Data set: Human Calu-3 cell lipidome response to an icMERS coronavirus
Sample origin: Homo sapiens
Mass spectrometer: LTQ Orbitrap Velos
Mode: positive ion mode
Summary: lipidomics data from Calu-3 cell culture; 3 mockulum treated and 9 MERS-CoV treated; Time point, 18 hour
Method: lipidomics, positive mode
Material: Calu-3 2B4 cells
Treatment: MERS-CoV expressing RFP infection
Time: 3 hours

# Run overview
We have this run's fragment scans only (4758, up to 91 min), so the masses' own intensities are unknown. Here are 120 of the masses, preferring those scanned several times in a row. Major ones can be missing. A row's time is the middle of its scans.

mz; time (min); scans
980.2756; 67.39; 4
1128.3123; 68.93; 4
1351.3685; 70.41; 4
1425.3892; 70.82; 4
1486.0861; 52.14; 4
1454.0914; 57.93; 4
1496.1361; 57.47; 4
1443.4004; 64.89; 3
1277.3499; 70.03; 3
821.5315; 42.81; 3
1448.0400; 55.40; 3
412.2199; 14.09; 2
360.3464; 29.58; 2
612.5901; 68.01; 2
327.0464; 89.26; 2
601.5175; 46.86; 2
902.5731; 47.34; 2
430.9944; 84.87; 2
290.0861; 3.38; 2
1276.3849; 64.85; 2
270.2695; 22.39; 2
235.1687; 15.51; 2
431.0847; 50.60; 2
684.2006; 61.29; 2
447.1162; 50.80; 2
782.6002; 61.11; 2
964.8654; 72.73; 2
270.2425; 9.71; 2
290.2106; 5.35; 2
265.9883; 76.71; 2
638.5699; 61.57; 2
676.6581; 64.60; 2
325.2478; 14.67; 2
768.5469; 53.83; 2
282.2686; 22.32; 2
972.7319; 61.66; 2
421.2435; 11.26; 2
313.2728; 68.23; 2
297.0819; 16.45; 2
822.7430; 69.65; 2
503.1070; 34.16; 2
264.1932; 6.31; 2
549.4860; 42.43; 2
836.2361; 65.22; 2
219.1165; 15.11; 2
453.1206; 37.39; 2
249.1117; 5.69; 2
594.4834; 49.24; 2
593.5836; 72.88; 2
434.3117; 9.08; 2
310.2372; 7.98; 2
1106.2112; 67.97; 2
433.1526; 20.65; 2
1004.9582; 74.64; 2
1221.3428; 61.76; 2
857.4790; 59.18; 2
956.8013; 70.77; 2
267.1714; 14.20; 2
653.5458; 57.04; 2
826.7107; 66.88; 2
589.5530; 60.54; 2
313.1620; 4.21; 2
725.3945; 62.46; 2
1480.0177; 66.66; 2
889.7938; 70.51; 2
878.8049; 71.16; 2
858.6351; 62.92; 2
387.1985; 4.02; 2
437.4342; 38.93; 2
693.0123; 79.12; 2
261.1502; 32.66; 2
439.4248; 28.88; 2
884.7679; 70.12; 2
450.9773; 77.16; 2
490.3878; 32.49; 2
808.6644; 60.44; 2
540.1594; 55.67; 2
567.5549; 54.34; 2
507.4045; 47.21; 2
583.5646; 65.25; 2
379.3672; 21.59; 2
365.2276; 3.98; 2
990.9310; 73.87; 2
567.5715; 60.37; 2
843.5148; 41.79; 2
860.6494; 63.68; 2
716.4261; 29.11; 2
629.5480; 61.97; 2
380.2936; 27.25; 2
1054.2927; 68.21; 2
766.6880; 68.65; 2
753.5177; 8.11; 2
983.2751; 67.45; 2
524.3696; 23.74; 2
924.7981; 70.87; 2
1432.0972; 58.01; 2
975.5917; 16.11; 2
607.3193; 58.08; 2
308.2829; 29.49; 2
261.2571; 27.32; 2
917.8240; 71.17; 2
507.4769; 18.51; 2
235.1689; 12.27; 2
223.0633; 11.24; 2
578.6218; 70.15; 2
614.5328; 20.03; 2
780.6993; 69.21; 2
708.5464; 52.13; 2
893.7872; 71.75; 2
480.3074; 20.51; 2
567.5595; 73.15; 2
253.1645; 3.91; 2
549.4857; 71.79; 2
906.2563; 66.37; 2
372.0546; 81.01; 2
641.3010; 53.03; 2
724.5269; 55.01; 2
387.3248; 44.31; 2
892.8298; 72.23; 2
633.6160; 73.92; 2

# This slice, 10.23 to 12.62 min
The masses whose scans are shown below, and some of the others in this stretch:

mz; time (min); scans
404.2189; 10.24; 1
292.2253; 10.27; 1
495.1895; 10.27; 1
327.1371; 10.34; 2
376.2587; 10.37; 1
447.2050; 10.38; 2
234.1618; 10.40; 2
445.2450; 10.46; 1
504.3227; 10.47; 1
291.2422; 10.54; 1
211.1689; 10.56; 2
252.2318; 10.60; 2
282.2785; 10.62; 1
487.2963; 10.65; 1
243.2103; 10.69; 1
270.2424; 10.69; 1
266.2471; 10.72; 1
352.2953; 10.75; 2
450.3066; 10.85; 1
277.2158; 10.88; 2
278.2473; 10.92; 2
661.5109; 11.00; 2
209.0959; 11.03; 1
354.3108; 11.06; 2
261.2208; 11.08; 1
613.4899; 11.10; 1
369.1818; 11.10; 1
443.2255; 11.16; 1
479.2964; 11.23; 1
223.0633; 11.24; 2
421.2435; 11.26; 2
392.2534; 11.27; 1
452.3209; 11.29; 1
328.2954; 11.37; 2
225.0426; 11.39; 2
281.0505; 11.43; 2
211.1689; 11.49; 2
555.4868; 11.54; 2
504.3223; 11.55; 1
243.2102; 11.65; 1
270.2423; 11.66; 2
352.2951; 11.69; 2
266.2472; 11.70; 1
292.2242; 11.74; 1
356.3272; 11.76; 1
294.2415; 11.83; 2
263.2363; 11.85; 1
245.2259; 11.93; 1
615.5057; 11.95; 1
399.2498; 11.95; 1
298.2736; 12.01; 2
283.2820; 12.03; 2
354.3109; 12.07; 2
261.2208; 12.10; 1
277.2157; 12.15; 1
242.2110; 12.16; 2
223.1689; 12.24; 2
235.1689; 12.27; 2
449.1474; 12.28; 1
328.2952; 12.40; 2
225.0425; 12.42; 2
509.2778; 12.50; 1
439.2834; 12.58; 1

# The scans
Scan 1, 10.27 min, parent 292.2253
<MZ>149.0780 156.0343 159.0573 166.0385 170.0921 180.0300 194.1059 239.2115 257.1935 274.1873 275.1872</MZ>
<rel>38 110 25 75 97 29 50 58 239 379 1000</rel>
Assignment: Tentative composition C18H30NO2+. This scan alone may not settle the call.

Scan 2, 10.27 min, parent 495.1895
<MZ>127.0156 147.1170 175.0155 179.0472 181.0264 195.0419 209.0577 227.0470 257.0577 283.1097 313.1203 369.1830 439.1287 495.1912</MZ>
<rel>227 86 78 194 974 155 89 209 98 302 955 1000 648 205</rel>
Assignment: Losses from the precursor: C4H8 to 439.1287. Fragments with one fitting formula: 147.1170 C11H15+. Tentative formulas, best first: C21H37O9P2+, score 0.82. If right, neutral C21H36O9P2, [M+H]+. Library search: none.

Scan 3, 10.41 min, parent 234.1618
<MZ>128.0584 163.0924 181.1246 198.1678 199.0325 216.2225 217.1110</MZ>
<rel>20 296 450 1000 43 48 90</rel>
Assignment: Tentative composition C12H25ClNO+. This scan alone may not settle the call. Some main peaks are unassigned, so the spectrum may be mixed.

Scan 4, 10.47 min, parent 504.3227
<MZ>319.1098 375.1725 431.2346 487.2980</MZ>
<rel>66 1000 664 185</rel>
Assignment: Losses from the precursor: NH3 to 487.2980. Tentative composition C29H47NO4P+. Confidence 0.59.
Possible structures for C29H43O4P [M+NH4]+ (probability):
  CC(C)(C)c1cc2c(c(C(C)(C)C)c1)OP(=O)(O)Oc1c(cc(C(C)(C)C)cc1C(C)(C)C)C2 (0.47)
  something else (0.53)

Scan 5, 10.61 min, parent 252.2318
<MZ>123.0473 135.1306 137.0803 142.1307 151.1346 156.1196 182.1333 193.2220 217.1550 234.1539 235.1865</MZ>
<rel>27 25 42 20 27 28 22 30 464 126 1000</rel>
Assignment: Composition C16H30NO+; not identified further. This scan alone may not settle the call. Some main peaks are unassigned, so the spectrum may be mixed.

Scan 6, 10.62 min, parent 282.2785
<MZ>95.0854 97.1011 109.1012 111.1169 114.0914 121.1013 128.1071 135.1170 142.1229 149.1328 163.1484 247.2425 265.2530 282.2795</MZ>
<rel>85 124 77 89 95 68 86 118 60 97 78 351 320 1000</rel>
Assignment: Losses from the precursor: NH3 to 265.2530, H2O + NH3 to 247.2425. A weak lead: FA 18:1 amide, C18H35NO, [M+H]+. Confidence 0.61.

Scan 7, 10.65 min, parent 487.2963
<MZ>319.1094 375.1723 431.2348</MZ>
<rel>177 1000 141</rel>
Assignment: Losses from the precursor: C4H8 to 431.2348. Tentatively CC(C)(C)c1cc2c(c(C(C)(C)C)c1)OP(=O)(O)Oc1c(cc(C(C)(C)C)cc1C(C)(C)C)C2 (C29H43O4P, [M+H]+). Confidence 0.54.
Possible structures for C29H43O4P [M+H]+ (probability):
  CC(C)(C)c1cc2c(c(C(C)(C)C)c1)OP(=O)(O)Oc1c(cc(C(C)(C)C)cc1C(C)(C)C)C2 (0.54)
  CC(C)(C)c1ccc2c(C(C)(C)C)c1Cc1c(C(C)(C)C)ccc(c1C(C)(C)C)OP(=O)(O)O2 (0.04)
  COP1(=O)Oc2c(cc(C(C)(C)C)cc2C(C)(C)C)-c2cc(C(C)(C)C)cc(C(C)(C)C)c2O1 (0.04)
  CC(C)(C)c1cc2c(c(C(C)(C)C)c1)Cc1c(cc(C(C)(C)C)cc1C(C)(C)C)OP(=O)(O)O2 (0.04)
  something else (0.34)

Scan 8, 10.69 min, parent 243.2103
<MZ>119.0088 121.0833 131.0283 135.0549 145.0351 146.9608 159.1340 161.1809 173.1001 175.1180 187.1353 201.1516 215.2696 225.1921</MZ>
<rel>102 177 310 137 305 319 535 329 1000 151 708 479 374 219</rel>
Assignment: Composition C18H27+; not identified further. This scan alone may not settle the call. Some main peaks are unassigned, so the spectrum may be mixed.

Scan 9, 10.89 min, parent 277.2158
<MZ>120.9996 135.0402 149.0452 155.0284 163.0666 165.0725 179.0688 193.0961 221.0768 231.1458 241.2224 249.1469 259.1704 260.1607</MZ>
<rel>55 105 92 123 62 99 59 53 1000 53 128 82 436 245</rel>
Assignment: Tentative composition C18H29O2+. This scan alone may not settle the call. Some main peaks are unassigned, so the spectrum may be mixed.

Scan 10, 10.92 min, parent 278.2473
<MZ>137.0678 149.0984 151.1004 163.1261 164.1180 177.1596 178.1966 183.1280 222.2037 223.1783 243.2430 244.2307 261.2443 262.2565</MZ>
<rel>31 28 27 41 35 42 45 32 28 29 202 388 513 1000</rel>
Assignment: Tentative composition C18H32NO+. Some main peaks are unassigned, so the spectrum may be mixed.

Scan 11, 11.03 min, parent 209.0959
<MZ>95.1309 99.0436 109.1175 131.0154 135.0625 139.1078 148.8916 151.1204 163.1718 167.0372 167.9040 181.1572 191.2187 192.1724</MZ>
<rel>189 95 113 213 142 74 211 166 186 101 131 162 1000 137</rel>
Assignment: Tentative composition C15H13O+. This scan alone may not settle the call. Some main peaks are unassigned, so the spectrum may be mixed.

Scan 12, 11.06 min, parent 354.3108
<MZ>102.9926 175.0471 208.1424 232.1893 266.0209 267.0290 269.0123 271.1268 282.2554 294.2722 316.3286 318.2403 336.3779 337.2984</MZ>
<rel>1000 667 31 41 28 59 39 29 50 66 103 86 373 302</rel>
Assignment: Likely siloxane background ion. This scan alone may not settle the call. Confidence 0.93.

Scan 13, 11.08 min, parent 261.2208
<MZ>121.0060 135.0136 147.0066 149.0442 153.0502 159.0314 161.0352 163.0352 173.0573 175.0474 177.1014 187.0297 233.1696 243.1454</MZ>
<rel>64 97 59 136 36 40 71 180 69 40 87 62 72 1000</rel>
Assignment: Tentative composition C18H29O+. This scan alone may not settle the call. Some main peaks are unassigned, so the spectrum may be mixed.

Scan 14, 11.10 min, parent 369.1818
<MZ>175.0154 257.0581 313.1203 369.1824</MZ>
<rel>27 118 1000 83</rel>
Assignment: Losses from the precursor: C4H8 to 313.1203. Tentative composition C21H25N2O4+. This scan alone may not settle the call.

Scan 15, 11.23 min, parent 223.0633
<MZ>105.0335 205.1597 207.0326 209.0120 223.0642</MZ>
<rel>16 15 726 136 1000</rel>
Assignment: Likely siloxane background ion. Confidence 0.95.

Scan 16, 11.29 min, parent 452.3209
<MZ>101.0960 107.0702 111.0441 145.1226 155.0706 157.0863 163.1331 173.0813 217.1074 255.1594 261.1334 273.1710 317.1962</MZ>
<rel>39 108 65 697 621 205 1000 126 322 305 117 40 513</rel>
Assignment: [M+NH4]+ of C22H42O8, probably Bis[2-(2-butoxyethoxy)ethyl] hexandioate, CCCCOCCOCCOC(=O)CCCCC(=O)OCCOCCOCCCC. Confidence 0.72.
Possible structures for C22H42O8 [M+NH4]+ (probability):
  Bis[2-(2-butoxyethoxy)ethyl] hexandioate, CCCCOCCOCCOC(=O)CCCCC(=O)OCCOCCOCCCC (0.72)
  bis[2-[2-(2-methylpropoxy)ethoxy]ethyl] hexanedioate, CC(C)COCCOCCOC(=O)CCCCC(=O)OCCOCCOCC(C)C (0.07)
  bis[2-(2-butoxyethoxy)ethyl] 3-methylpentanedioate, CCCCOCCOCCOC(=O)CC(C)CC(=O)OCCOCCOCCCC (0.03)
  something else (0.18)

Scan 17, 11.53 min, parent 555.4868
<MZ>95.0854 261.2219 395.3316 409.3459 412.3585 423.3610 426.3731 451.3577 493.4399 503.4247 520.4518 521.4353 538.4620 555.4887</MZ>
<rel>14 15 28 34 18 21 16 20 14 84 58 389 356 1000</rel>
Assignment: Losses from the precursor: NH3 to 538.4620, H2O + NH3 to 520.4518. Tentative composition C36H63N2O2+. This scan alone may not settle the call.

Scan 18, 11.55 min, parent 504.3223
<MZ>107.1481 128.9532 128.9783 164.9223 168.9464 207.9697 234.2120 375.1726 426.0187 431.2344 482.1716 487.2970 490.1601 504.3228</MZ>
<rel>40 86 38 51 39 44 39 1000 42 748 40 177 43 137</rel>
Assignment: Losses from the precursor: NH3 to 487.2970. Tentatively CC(C)(C)c1cc2c(c(C(C)(C)C)c1)OP(=O)(O)Oc1c(cc(C(C)(C)C)cc1C(C)(C)C)C2 (C29H43O4P, [M+NH4]+). This scan alone may not settle the call. Confidence 0.57.
Possible structures for C29H43O4P [M+NH4]+ (probability):
  CC(C)(C)c1cc2c(c(C(C)(C)C)c1)OP(=O)(O)Oc1c(cc(C(C)(C)C)cc1C(C)(C)C)C2 (0.57)
  something else (0.43)

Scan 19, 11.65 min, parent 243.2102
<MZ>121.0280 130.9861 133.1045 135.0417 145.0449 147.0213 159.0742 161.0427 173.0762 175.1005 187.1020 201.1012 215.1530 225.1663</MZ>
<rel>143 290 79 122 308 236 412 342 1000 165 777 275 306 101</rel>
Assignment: Composition C18H27+; not identified further. This scan alone may not settle the call. Some main peaks are unassigned, so the spectrum may be mixed.

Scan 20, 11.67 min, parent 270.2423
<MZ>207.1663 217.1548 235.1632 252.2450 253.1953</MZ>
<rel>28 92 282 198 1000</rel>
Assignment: Tentative composition C16H32NO2+. Some main peaks are unassigned, so the spectrum may be mixed.

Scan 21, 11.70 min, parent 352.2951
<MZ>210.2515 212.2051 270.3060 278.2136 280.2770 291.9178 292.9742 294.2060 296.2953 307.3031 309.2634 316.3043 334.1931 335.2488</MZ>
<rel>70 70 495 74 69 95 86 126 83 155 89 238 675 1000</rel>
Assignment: Tentative composition C20H38N3O2+. This scan alone may not settle the call. Some main peaks are unassigned, so the spectrum may be mixed.

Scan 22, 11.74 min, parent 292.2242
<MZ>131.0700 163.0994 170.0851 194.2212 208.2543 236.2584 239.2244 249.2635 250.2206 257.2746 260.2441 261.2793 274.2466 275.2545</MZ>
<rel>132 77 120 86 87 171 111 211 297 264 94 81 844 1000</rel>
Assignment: Tentative composition C16H31NNaO2+. Another ion of the same compound would help confirm this. Some main peaks are unassigned, so the spectrum may be mixed.

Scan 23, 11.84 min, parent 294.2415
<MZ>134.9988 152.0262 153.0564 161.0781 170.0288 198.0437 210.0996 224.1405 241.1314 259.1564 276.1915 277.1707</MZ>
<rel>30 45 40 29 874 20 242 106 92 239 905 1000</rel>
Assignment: Tentative composition C18H32NO2+. Some main peaks are unassigned, so the spectrum may be mixed.

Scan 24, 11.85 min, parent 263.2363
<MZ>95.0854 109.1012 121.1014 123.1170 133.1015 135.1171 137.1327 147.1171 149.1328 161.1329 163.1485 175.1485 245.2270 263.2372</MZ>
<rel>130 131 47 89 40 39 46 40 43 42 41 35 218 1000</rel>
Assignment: Losses from the precursor: H2O to 245.2270. Composition C18H31O+; not identified further. Confidence 1.00. Likely class: Fatty Acyls.

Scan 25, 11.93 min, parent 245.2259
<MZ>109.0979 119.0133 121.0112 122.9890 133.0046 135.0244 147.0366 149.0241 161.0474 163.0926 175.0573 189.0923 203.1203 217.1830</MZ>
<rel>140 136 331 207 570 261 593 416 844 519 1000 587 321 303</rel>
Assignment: Composition C18H29+; not identified further. This scan alone may not settle the call. Some main peaks are unassigned, so the spectrum may be mixed.

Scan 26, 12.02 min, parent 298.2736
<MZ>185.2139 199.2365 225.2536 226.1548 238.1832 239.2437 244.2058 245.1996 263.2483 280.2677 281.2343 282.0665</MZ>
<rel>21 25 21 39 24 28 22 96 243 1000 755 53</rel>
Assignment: Composition C18H36NO2+; not identified further. This scan alone may not settle the call. Some main peaks are unassigned, so the spectrum may be mixed.

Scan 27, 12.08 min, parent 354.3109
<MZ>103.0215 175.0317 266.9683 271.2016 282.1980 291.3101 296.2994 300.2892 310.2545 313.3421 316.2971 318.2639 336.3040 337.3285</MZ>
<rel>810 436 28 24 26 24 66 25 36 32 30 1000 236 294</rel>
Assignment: Likely siloxane background ion. This scan alone may not settle the call. Confidence 0.93.

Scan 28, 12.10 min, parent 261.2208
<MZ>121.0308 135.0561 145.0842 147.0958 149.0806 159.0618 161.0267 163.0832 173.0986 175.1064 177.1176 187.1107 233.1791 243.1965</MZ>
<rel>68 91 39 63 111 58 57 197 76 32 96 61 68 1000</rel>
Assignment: Composition C18H29O+; not identified further. This scan alone may not settle the call. Some main peaks are unassigned, so the spectrum may be mixed.

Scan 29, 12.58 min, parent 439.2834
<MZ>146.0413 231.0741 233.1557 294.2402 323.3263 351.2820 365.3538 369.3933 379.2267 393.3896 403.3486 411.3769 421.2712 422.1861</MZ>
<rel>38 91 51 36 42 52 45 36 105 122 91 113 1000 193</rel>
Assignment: Tentative composition C28H39O4+.

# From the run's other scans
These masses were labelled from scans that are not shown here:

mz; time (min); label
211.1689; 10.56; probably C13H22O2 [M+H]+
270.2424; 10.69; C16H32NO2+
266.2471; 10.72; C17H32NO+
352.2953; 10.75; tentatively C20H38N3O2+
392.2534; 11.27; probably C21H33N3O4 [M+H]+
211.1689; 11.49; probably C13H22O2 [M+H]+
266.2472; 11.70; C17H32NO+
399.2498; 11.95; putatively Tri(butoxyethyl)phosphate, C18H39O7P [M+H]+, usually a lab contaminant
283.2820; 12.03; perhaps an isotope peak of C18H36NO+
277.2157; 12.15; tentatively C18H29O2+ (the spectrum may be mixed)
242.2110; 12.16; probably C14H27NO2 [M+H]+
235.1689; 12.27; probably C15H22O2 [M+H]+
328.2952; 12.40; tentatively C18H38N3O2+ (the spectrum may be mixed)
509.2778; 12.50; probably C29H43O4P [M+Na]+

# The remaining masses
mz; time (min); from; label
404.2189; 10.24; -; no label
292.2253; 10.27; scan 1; tentatively C18H30NO2+
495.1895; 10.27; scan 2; no label
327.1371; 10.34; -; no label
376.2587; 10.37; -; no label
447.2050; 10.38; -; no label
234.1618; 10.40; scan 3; tentatively C12H25ClNO+ (the spectrum may be mixed)
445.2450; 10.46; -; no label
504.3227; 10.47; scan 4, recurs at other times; tentatively C29H47NO4P+ (perhaps background, or a peak's tail)
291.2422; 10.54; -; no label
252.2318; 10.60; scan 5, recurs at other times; probably C16H30NO+ (the spectrum may be mixed) (perhaps background, or a peak's tail)
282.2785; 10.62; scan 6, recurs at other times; tentatively FA 18:1 amide, C18H35NO [M+H]+, usually a lab contaminant (perhaps background, or a peak's tail)
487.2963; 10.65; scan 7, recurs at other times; tentatively CC(C)(C)c1cc2c(c(C(C)(C)C)c1)OP(=O)(O)Oc1c(cc(C(C)(C)C)cc1C(C)(C)C)C2, C29H43O4P [M+H]+, usually a lab contaminant (perhaps background, or a peak's tail)
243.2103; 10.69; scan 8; probably C18H27+ (the spectrum may be mixed)
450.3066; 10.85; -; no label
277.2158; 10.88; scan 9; tentatively C18H29O2+ (the spectrum may be mixed)
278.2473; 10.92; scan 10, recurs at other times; tentatively C18H32NO+ (the spectrum may be mixed) (perhaps background, or a peak's tail)
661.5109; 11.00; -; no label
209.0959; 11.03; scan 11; tentatively C15H13O+ (the spectrum may be mixed)
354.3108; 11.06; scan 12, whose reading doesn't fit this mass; no label
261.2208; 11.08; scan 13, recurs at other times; tentatively C18H29O+ (the spectrum may be mixed) (perhaps background, or a peak's tail)
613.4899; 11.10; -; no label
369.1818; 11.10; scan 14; tentatively C21H25N2O4+
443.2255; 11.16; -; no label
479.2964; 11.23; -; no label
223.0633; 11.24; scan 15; probably a siloxane background ion
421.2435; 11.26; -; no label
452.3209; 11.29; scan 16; likely Bis[2-(2-butoxyethoxy)ethyl] hexandioate, C22H42O8 [M+NH4]+, usually a lab contaminant
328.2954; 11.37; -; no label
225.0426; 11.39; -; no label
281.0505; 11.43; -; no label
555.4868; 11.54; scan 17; tentatively C36H63N2O2+
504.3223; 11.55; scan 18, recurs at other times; tentatively CC(C)(C)c1cc2c(c(C(C)(C)C)c1)OP(=O)(O)Oc1c(cc(C(C)(C)C)cc1C(C)(C)C)C2, C29H43O4P [M+NH4]+, usually a lab contaminant (perhaps background, or a peak's tail)
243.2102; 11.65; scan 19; probably C18H27+ (the spectrum may be mixed)
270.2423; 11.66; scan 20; tentatively C16H32NO2+ (the spectrum may be mixed)
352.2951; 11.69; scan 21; tentatively C20H38N3O2+ (the spectrum may be mixed)
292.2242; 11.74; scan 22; tentatively C16H31NNaO2+ (the spectrum may be mixed)
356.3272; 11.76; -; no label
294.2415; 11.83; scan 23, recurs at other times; tentatively C18H32NO2+ (the spectrum may be mixed) (perhaps background, or a peak's tail)
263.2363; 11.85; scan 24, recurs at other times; C18H31O+ (perhaps background, or a peak's tail)
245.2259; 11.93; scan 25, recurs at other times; probably C18H29+ (the spectrum may be mixed) (perhaps background, or a peak's tail)
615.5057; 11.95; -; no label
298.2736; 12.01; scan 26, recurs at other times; probably C18H36NO2+ (the spectrum may be mixed) (perhaps background, or a peak's tail)
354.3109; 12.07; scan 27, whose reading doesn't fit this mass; no label
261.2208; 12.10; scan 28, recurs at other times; probably C18H29O+ (the spectrum may be mixed) (perhaps background, or a peak's tail)
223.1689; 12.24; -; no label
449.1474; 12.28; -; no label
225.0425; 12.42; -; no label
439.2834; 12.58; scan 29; tentatively C28H39O4+